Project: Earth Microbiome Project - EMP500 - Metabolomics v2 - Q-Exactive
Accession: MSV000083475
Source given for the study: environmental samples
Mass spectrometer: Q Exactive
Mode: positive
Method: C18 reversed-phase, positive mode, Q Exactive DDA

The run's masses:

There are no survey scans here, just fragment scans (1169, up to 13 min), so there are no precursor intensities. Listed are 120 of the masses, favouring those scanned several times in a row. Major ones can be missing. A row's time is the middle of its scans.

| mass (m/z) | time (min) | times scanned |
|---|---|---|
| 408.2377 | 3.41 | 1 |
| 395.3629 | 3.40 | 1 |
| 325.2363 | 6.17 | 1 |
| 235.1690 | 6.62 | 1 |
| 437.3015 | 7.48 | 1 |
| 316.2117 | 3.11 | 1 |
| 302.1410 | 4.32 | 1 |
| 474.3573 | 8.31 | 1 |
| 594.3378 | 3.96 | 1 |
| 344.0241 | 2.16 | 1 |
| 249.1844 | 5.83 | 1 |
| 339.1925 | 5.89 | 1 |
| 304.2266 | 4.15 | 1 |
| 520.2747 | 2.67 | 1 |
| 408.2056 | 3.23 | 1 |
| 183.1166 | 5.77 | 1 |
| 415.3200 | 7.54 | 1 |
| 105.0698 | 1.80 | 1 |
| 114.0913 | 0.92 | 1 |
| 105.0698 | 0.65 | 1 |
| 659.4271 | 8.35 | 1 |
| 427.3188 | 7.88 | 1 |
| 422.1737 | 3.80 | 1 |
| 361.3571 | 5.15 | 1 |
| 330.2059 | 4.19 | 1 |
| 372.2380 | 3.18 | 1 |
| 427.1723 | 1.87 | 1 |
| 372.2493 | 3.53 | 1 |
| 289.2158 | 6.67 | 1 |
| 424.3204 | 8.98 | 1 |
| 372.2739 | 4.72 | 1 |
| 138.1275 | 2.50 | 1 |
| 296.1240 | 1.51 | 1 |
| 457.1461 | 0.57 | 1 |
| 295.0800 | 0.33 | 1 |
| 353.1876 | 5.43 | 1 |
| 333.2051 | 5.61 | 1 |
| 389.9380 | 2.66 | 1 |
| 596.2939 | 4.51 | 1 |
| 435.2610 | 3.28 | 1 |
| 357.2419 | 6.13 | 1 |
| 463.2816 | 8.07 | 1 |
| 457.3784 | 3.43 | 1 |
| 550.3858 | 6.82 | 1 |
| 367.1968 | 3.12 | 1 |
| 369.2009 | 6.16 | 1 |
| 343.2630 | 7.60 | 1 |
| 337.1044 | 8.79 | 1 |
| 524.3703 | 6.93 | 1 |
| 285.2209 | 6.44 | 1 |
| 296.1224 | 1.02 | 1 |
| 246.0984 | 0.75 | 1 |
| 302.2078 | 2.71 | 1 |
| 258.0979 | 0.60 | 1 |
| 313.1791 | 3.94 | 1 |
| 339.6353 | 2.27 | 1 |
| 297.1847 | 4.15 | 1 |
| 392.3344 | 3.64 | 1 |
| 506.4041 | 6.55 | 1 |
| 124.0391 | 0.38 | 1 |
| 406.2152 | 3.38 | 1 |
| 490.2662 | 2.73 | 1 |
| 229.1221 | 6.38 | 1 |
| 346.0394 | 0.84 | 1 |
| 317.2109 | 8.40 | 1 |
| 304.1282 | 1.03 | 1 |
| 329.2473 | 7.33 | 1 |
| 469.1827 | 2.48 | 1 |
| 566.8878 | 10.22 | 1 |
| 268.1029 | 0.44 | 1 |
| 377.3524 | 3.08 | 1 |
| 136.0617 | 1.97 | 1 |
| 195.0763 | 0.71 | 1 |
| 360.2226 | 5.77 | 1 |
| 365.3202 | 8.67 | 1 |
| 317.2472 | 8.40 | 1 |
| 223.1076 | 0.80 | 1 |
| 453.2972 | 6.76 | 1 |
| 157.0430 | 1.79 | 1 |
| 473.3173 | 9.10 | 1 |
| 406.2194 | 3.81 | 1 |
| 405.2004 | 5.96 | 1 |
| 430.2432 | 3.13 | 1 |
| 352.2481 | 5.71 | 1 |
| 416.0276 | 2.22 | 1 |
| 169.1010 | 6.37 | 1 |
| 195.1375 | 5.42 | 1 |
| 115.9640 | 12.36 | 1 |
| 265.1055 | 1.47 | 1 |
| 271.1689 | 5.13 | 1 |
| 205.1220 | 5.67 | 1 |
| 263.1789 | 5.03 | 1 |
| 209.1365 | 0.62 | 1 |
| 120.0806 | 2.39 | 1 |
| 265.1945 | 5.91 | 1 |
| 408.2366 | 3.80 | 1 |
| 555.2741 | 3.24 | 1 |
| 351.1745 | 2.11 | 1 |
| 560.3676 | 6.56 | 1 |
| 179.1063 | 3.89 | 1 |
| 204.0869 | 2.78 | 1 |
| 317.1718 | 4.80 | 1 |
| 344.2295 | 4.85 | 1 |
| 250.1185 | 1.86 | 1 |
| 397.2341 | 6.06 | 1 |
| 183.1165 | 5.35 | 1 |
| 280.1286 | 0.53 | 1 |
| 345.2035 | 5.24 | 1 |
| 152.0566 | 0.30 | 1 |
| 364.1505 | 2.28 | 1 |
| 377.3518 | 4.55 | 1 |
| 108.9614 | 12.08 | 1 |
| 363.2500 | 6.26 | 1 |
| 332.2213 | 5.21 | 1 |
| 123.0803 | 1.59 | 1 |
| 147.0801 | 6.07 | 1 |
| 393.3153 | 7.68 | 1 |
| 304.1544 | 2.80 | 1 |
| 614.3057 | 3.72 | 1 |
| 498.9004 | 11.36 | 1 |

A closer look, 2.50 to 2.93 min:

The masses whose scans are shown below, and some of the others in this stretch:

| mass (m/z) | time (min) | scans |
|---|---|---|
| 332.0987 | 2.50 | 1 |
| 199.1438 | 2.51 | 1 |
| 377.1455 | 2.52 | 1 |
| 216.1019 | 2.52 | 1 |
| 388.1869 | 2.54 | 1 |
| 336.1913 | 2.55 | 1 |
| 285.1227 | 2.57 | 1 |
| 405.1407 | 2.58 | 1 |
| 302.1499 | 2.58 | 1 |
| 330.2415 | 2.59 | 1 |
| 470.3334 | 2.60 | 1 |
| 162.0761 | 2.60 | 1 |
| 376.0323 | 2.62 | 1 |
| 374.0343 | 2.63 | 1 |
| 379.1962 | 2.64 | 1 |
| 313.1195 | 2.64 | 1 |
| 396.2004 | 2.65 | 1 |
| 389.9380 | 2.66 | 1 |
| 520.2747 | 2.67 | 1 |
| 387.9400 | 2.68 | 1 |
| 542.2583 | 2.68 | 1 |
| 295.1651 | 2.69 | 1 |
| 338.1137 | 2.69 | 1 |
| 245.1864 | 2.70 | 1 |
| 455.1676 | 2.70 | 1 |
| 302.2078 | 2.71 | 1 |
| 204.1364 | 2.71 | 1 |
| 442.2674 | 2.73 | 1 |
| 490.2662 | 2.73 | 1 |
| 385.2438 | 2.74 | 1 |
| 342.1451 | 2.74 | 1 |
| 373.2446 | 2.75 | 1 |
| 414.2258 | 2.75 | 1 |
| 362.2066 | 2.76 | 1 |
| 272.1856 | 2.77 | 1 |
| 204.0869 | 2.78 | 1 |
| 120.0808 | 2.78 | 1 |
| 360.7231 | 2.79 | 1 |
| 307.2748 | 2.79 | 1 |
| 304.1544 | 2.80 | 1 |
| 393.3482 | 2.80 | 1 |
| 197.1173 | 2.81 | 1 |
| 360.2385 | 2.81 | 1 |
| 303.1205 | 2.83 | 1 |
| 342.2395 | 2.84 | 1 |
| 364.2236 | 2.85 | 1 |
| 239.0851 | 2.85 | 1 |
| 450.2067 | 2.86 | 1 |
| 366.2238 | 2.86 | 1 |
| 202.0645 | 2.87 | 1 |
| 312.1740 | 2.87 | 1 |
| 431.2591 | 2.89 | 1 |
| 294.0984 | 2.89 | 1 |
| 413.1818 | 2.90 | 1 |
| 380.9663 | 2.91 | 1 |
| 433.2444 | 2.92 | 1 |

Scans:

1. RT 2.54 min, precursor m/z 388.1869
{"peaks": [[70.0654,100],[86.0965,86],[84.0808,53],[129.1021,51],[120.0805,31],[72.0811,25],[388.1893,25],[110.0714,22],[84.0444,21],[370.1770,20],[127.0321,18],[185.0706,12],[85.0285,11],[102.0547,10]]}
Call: Precursor loses H2O to 370.1770. Candidate ion formulas, none certain: C20H26N3O5+, score 0.58. If right, neutral C20H25N3O5, [M+H]+. Under C20H26N3O5+: fragments: 129.1021 C6H13N2O+, 86.0965 C5H12N+, 84.0808 C5H10N+, 70.0654 C4H8N+. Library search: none.

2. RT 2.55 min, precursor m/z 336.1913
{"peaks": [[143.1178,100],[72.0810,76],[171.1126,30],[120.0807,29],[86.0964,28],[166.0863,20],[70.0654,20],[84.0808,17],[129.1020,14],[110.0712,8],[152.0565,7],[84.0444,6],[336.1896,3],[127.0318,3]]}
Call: Peaks explained: 171.1126 C8H15N2O2+, 143.1178 C7H15N2O+, 72.0810 C4H10N+. [M+H]+ of C17H25N3O4; a weak lead is Ala-Val-Phe, CC(N)C(=O)NC(C(=O)NC(Cc1ccccc1)C(=O)O)C(C)C or something close to it. (p = 0.53). Likely class: Polypeptides.
Possible structures for C17H25N3O4 [M+H]+ (probability):
25% Ala-Val-Phe, CC(N)C(=O)NC(C(=O)NC(Cc1ccccc1)C(=O)O)C(C)C
7% Val-Ala-Phe, CC(NC(=O)C(N)C(C)C)C(=O)NC(Cc1ccccc1)C(=O)O
68% none of these

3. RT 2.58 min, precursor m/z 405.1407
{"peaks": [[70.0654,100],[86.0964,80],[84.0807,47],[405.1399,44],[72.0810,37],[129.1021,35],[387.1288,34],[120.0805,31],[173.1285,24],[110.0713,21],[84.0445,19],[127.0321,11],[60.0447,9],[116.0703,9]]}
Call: Small ions: 129.1021 C6H13N2O+, 86.0964 C5H12N+, 84.0807 C5H10N+, 72.0810 C4H10N+, 70.0654 C4H8N+. Possible markers: 86.0964 (leucine or isoleucine immonium), 84.0807 (lysine or pipecolate immonium), 70.0654 (proline immonium). Candidate ion formulas, none certain: C18H21N4O7+, score 0.43. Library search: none.

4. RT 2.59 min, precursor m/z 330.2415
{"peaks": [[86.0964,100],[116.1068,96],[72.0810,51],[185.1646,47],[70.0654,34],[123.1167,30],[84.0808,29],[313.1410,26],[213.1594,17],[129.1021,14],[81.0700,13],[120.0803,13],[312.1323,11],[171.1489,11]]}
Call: Small ions: 123.1167 C9H15+, 116.1068 C6H14NO+, 86.0964 C5H12N+, 72.0810 C4H10N+, 70.0654 C4H8N+. Possible markers: 86.0964 (leucine or isoleucine immonium), 70.0654 (proline immonium). Candidate ion formulas, none certain: C21H32NO2+, score 0.17. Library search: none.

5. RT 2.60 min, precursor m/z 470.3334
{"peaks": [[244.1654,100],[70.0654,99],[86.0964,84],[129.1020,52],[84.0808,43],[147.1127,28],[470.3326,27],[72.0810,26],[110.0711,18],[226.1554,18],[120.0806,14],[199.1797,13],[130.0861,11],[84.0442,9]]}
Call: Ion C23H44N5O5+, likely [M+H]+ of C23H43N5O5; structure open. (p = 0.98) Likely class: Polypeptides.

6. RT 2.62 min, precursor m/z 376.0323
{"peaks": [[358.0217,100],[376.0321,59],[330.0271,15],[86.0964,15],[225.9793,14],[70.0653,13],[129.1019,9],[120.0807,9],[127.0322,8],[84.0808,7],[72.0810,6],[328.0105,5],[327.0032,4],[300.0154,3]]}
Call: Precursor loses H2O to 358.0217, CH2O2 to 330.0271. Small ions: 129.1019 C6H13N2O+, 120.0807 C8H10N+, 86.0964 C5H12N+, 84.0808 C5H10N+, 70.0653 C4H8N+. No formula scored well. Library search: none.

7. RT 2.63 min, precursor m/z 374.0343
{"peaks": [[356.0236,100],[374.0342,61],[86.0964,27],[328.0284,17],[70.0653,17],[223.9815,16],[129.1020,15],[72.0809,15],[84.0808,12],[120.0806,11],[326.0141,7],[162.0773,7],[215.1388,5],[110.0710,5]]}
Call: Precursor loses H2O to 356.0236, CH2O2 to 328.0284. Small ions: 129.1020 C6H13N2O+, 86.0964 C5H12N+, 84.0808 C5H10N+, 72.0809 C4H10N+, 70.0653 C4H8N+. Possible markers: 86.0964 (leucine or isoleucine immonium), 70.0653 (proline immonium). Candidate ion formulas, none certain: C13H17BrN3O5+, score 0.66. If right, neutral C13H16BrN3O5, [M+H]+. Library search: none.

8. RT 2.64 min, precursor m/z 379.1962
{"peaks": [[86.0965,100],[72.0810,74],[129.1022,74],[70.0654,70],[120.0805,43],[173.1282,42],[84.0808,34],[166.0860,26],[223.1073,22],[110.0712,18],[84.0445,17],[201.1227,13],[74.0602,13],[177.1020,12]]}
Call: Assigned ions: 173.1282 C8H17N2O2+, 129.1022 C6H13N2O+, 120.0805 C8H10N+, 86.0965 C5H12N+, 72.0810 C4H10N+, 70.0654 C4H8N+. Ion C18H27N4O5+, likely [M+H]+ of C18H26N4O5; structure open. (p = 0.95).
Possible structures for C18H26N4O5 [M+H]+ (probability):
21% CC(C)C(NC(=O)CN)C(=O)NCC(=O)NC(Cc1ccccc1)C(=O)O (in silico)
79% none of these

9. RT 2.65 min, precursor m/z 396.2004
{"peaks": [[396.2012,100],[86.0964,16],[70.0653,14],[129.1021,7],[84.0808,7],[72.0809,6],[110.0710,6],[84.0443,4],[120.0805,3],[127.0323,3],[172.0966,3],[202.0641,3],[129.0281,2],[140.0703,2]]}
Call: Small ions: 129.1021 C6H13N2O+, 86.0964 C5H12N+, 84.0808 C5H10N+, 72.0809 C4H10N+, 70.0653 C4H8N+. Possible markers: 84.0808 (lysine or pipecolate immonium), 70.0653 (proline immonium). No formula scored well. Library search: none.

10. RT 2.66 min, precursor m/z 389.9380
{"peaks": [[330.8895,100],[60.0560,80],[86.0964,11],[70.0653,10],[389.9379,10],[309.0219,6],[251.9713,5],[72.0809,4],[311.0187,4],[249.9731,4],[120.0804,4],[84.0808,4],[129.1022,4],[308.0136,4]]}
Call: Small ions: 86.0964 C5H12N+, 70.0653 C4H8N+. No formula scored well. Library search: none.

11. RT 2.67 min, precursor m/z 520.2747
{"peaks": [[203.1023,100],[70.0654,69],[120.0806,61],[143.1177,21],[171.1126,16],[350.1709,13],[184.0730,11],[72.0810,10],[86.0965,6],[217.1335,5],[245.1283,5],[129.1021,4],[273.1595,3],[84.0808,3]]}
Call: Fragment formulas: 203.1023 C8H15N2O4+, 70.0654 C4H8N+. Ion C25H38N5O7+, likely [M+H]+ of C25H37N5O7; structure open. (p = 1.00).
Possible structures for C25H37N5O7 [M+H]+ (probability):
14% CC(N)C(=O)NC(C(=O)NC(Cc1ccccc1)C(=O)N1CCCC1C(=O)NC(CO)C(=O)O)C(C)C (in silico)
86% none of these

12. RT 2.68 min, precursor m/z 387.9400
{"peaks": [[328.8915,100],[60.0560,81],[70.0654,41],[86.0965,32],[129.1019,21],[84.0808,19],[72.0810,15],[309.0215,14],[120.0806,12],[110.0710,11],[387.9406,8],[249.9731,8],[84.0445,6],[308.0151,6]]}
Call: Ion C11H12Br2N5O+, likely [M+H]+ of C11H11Br2N5O; structure open. (p = 0.91). Likely class: Carboxylic acids and derivatives. A better scan would help confirm this.
Possible structures for C11H11Br2N5O [M+H]+ (probability):
20% NC1=NC2C(=CCCNC(=O)c3cc(Br)c(Br)n32)N1
19% Dibromophakellin - CASMI2016 Category 1 - Challenge 6, NC1=NC2n3c(cc(Br)c3Br)C(=O)N3CCCC23N1
5% Oroidin - CASMI2016 Category 1 - Challenge 7, Nc1nc(C=CCNC(=O)c2cc(Br)c(Br)[nH]2)c[nH]1
56% none of these

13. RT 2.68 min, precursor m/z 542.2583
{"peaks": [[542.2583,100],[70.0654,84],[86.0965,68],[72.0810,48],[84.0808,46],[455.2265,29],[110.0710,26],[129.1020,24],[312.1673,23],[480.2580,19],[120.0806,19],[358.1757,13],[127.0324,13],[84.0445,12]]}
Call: Elutes with scan 11, and together they fit one molecule, C25H37N5O7, as [M+H]+ there and [M+Na]+ here. So this ion is probably C25H37N5NaO7+.

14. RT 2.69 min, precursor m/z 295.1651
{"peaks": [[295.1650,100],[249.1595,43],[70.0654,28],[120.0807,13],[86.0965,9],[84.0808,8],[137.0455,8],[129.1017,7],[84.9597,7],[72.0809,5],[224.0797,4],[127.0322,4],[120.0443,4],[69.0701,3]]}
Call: Ion C15H23N2O4+, likely [M+H]+ of C15H22N2O4; structure open. (p = 0.76)

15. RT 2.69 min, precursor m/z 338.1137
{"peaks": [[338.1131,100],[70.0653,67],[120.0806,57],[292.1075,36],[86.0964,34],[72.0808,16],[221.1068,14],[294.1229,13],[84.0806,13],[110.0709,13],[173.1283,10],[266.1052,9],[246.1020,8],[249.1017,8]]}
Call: Precursor loses CO2 to 294.1229, CH2O2 to 292.1075. Candidate ion formulas, none certain: C18H16N3O4+, score 0.88. If right, neutral C18H15N3O4, [M+H]+. Under C18H16N3O4+: peaks explained: 292.1075 C17H14N3O2+, 221.1068 C15H13N2+, 120.0806 C8H10N+, 70.0653 C4H8N+. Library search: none.

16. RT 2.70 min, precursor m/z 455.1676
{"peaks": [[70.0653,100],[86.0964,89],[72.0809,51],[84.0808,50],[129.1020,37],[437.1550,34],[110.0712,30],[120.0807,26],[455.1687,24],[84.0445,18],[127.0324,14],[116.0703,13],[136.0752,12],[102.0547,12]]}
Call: Small ions: 129.1020 C6H13N2O+, 86.0964 C5H12N+, 84.0808 C5H10N+, 72.0809 C4H10N+, 70.0653 C4H8N+. Possible markers: 84.0808 (lysine or pipecolate immonium), 70.0653 (proline immonium). Candidate ion formulas, none certain: C21H23N6O6+, score 0.49. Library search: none.

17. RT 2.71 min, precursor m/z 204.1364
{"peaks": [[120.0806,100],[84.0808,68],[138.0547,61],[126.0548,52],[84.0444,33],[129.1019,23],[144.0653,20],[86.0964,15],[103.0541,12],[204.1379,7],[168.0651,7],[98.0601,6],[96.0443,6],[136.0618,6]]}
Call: Small ions: 120.0806 C8H10N+, 103.0541 C8H7+, 86.0964 C5H12N+, 84.0808 C5H10N+, 84.0444 C4H6NO+. Possible markers: 120.0806 (phenylalanine immonium), 86.0964 (leucine or isoleucine immonium), 84.0808 (lysine or pipecolate immonium). No formula scored well. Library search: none.

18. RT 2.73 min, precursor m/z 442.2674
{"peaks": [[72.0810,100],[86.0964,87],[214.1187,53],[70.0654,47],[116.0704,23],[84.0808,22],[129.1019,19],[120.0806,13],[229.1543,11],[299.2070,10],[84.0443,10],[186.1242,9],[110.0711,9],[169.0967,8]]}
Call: Ion C20H36N5O6+, likely [M+H]+ of C20H35N5O6; structure open. (p = 0.97)

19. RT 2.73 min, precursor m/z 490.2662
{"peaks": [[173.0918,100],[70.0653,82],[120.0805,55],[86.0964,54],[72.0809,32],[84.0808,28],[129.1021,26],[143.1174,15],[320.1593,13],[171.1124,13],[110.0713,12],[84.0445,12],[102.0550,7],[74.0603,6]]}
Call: Small ions: 173.0918 C7H13N2O3+, 120.0805 C8H10N+, 86.0964 C5H12N+, 72.0809 C4H10N+, 70.0653 C4H8N+. Possible markers: 120.0805 (phenylalanine immonium), 86.0964 (leucine or isoleucine immonium), 70.0653 (proline immonium). No formula scored well. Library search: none.

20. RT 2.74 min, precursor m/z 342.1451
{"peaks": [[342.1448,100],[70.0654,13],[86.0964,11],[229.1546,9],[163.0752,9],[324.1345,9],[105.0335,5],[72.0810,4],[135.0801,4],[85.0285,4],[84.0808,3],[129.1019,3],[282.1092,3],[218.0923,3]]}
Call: Precursor loses H2O to 324.1345. Small ions: 135.0801 C9H11O+, 86.0964 C5H12N+, 85.0285 C4H5O2+, 72.0810 C4H10N+, 70.0654 C4H8N+. Possible markers: 70.0654 (proline immonium). No formula scored well. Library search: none.

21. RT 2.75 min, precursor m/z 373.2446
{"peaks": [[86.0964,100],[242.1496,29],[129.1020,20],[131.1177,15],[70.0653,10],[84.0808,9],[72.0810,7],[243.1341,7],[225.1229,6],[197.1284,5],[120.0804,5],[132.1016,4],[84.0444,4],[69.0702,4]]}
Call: [M+H]+ of C17H32N4O5; a weak lead is Gln-Leu-Ile, CCC(C)C(NC(=O)C(CC(C)C)NC(=O)C(N)CCC(N)=O)C(=O)O or something close to it. (p = 0.51)

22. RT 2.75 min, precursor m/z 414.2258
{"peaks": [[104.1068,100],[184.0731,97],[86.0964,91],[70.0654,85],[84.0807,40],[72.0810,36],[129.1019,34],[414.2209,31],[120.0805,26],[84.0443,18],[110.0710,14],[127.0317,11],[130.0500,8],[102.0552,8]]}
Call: Small ions: 104.1068 C5H14NO+, 86.0964 C5H12N+, 84.0807 C5H10N+, 72.0810 C4H10N+, 70.0654 C4H8N+. Possible markers: 104.1068 (choline), 84.0807 (lysine or pipecolate immonium), 70.0654 (proline immonium). No formula scored well. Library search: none. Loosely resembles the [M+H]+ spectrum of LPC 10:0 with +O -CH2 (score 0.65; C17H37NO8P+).

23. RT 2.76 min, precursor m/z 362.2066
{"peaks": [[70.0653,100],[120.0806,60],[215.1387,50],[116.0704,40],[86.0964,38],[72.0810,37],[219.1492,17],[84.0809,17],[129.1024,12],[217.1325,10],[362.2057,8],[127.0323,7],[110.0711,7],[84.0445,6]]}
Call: Peaks explained: 215.1387 C10H19N2O3+, 120.0806 C8H10N+, 70.0653 C4H8N+. Ion C19H28N3O4+, likely [M+H]+ of C19H27N3O4; structure open. (p = 0.77).
Possible structures for C19H27N3O4 [M+H]+ (probability):
9% Pro-Phe-Val, CC(C)C(NC(=O)C(Cc1ccccc1)NC(=O)C1CCCN1)C(=O)O
3% Phe-Pro-Val, CC(C)C(NC(=O)C1CCCN1C(=O)C(N)Cc1ccccc1)C(=O)O
88% none of these

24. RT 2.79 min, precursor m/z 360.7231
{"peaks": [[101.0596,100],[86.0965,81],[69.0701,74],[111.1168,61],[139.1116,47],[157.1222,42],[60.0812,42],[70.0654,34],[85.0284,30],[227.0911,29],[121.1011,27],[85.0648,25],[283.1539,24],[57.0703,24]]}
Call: Small ions: 139.1116 C9H15O+, 111.1168 C8H15+, 101.0596 C5H9O2+, 86.0965 C5H12N+, 69.0701 C5H9+. Possible markers: 86.0965 (leucine or isoleucine immonium). No formula scored well. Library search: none.

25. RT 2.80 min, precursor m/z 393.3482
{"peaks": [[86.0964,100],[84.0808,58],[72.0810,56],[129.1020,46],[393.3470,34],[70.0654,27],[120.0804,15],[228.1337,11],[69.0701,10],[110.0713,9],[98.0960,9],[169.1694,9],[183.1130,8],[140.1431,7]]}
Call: Small ions: 129.1020 C6H13N2O+, 86.0964 C5H12N+, 84.0808 C5H10N+, 72.0810 C4H10N+, 70.0654 C4H8N+. Possible markers: 86.0964 (leucine or isoleucine immonium), 84.0808 (lysine or pipecolate immonium), 70.0654 (proline immonium). Candidate ion formulas, none certain: C24H45N2O2+, score 0.19. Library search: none.

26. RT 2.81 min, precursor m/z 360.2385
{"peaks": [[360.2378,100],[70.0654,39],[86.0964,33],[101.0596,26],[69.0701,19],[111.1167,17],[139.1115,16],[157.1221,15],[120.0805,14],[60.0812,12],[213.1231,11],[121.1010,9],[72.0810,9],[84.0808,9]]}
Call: Small ions: 111.1167 C8H15+, 101.0596 C5H9O2+, 86.0964 C5H12N+, 70.0654 C4H8N+, 69.0701 C5H9+. Possible markers: 86.0964 (leucine or isoleucine immonium), 70.0654 (proline immonium). Candidate ion formulas, none certain: C18H34NO6+, score 0.43. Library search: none.

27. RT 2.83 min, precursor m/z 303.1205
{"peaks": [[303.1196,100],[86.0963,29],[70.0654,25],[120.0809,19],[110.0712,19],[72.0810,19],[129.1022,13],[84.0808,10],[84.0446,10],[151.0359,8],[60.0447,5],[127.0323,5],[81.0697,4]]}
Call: Small ions: 120.0809 C8H10N+, 110.0712 C5H8N3+, 86.0963 C5H12N+, 72.0810 C4H10N+, 70.0654 C4H8N+. Possible markers: 120.0809 (phenylalanine immonium), 110.0712 (histidine immonium), 86.0963 (leucine or isoleucine immonium). No formula scored well. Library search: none.

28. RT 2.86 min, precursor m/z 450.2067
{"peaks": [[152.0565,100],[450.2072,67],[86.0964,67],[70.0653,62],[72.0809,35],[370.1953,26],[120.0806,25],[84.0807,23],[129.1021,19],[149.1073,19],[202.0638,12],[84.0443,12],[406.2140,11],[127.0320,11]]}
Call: Small ions: 120.0806 C8H10N+, 86.0964 C5H12N+, 84.0807 C5H10N+, 72.0809 C4H10N+, 70.0653 C4H8N+. Possible markers: 120.0806 (phenylalanine immonium), 84.0807 (lysine or pipecolate immonium), 70.0653 (proline immonium). No formula scored well. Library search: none.

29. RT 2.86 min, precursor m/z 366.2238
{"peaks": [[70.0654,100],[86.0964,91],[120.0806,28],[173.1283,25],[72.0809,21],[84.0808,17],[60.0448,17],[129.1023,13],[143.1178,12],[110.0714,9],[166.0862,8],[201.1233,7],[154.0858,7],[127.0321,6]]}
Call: Small ions: 173.1283 C8H17N2O2+, 120.0806 C8H10N+, 86.0964 C5H12N+, 72.0809 C4H10N+, 70.0654 C4H8N+. Possible markers: 120.0806 (phenylalanine immonium), 86.0964 (leucine or isoleucine immonium), 70.0654 (proline immonium). No formula scored well. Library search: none.

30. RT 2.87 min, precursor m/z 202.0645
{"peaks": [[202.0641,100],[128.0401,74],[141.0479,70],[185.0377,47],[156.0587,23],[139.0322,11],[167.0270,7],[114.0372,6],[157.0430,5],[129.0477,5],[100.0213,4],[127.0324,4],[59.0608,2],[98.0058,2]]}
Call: The ion is C7H12N3O2S+. (p = 1.00) Likely class: Carboxylic acids and derivatives.

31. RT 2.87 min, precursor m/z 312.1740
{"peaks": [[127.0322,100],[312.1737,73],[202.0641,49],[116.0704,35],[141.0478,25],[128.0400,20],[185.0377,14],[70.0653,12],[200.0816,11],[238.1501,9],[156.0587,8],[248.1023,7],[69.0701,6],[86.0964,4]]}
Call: Small ions: 116.0704 C5H10NO2+, 70.0653 C4H8N+, 69.0701 C5H9+. Candidate ion formulas, none certain: C15H26N3O2S+, score 0.30. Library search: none.

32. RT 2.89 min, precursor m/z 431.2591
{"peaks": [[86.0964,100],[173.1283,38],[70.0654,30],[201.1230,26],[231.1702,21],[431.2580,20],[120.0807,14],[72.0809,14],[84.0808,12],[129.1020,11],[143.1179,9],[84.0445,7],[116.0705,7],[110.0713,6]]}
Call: Small ions: 173.1283 C8H17N2O2+, 120.0807 C8H10N+, 86.0964 C5H12N+, 72.0809 C4H10N+, 70.0654 C4H8N+. Possible markers: 70.0654 (proline immonium). No formula scored well. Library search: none.

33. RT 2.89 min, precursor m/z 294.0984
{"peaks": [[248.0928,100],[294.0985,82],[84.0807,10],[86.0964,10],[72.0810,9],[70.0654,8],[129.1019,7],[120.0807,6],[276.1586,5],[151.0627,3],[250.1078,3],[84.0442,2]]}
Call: Precursor loses CH2O2 to 248.0928. Small ions: 86.0964 C5H12N+, 84.0807 C5H10N+, 72.0810 C4H10N+, 70.0654 C4H8N+. Candidate ion formulas, none certain: C15H12N5O2+, score 0.64. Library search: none.

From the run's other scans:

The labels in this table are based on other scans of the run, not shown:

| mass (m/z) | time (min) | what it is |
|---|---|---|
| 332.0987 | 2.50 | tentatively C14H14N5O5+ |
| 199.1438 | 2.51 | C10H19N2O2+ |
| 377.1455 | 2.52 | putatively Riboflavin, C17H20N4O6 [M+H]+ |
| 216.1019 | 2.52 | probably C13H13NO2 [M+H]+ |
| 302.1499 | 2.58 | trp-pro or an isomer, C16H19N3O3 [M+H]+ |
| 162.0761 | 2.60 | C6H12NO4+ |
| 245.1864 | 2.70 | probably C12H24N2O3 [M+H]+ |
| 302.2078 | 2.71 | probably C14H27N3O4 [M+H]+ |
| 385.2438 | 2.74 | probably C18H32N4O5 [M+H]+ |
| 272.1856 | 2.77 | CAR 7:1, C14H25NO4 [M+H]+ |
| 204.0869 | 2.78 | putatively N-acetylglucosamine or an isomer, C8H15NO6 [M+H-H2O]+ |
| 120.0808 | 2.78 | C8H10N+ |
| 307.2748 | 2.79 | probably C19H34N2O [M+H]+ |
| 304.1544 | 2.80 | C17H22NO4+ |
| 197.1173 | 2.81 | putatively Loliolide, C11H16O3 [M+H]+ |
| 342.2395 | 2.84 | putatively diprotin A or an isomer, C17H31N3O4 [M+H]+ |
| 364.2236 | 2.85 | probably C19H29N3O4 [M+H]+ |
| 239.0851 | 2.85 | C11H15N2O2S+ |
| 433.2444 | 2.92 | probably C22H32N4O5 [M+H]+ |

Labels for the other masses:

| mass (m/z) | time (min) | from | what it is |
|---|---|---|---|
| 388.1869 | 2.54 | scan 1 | no label |
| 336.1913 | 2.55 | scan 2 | tentatively Ala-Val-Phe or an isomer, C17H25N3O4 [M+H]+ |
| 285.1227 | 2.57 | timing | probably [M+H-NH3]+ of the molecule that gives 302.1499 (trp-pro or an isomer) |
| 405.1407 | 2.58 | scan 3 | no label |
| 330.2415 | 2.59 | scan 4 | no label |
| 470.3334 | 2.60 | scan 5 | probably C23H43N5O5 [M+H]+ |
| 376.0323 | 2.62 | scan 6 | no label |
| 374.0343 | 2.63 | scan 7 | no label |
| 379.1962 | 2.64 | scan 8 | probably C18H26N4O5 [M+H]+ |
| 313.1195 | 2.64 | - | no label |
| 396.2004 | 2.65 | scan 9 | no label |
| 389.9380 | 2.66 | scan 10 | no label |
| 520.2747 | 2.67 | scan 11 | probably C25H37N5O7 [M+H]+ |
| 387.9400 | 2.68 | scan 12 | probably C11H11Br2N5O [M+H]+ |
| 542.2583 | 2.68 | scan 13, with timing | probably [M+Na]+ of the molecule that gives 520.2747 (C25H37N5O7) |
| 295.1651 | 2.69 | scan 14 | probably C15H22N2O4 [M+H]+ |
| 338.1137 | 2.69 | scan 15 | no label |
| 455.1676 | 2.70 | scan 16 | no label |
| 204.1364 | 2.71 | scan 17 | no label |
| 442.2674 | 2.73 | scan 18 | probably C20H35N5O6 [M+H]+ |
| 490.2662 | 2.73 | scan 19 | no label |
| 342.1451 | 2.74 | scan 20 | no label |
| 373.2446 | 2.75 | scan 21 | tentatively Gln-Leu-Ile or an isomer, C17H32N4O5 [M+H]+ |
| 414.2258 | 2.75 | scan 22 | no label |
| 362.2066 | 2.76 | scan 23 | probably C19H27N3O4 [M+H]+ |
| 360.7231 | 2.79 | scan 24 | no label |
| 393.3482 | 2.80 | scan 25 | no label |
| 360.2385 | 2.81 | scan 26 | no label |
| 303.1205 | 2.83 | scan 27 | no label |
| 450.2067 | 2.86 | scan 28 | no label |
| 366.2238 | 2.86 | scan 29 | no label |
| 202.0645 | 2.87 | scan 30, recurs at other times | C7H12N3O2S+ (perhaps background, or a peak's tail) |
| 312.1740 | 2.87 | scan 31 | no label |
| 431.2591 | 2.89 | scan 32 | no label |
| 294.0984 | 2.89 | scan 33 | no label |
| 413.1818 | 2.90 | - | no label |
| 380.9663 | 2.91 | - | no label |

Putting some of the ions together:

- At 2.58 min, 2 masses probably come from one molecule, trp-pro or an isomer (C16H19N3O3): 302.1499 [M+H]+ and 285.1227 [M+H-NH3]+.
- At 2.67 min, 2 masses probably come from one molecule, C25H37N5O7: 520.2747 [M+H]+ and 542.2583 [M+Na]+.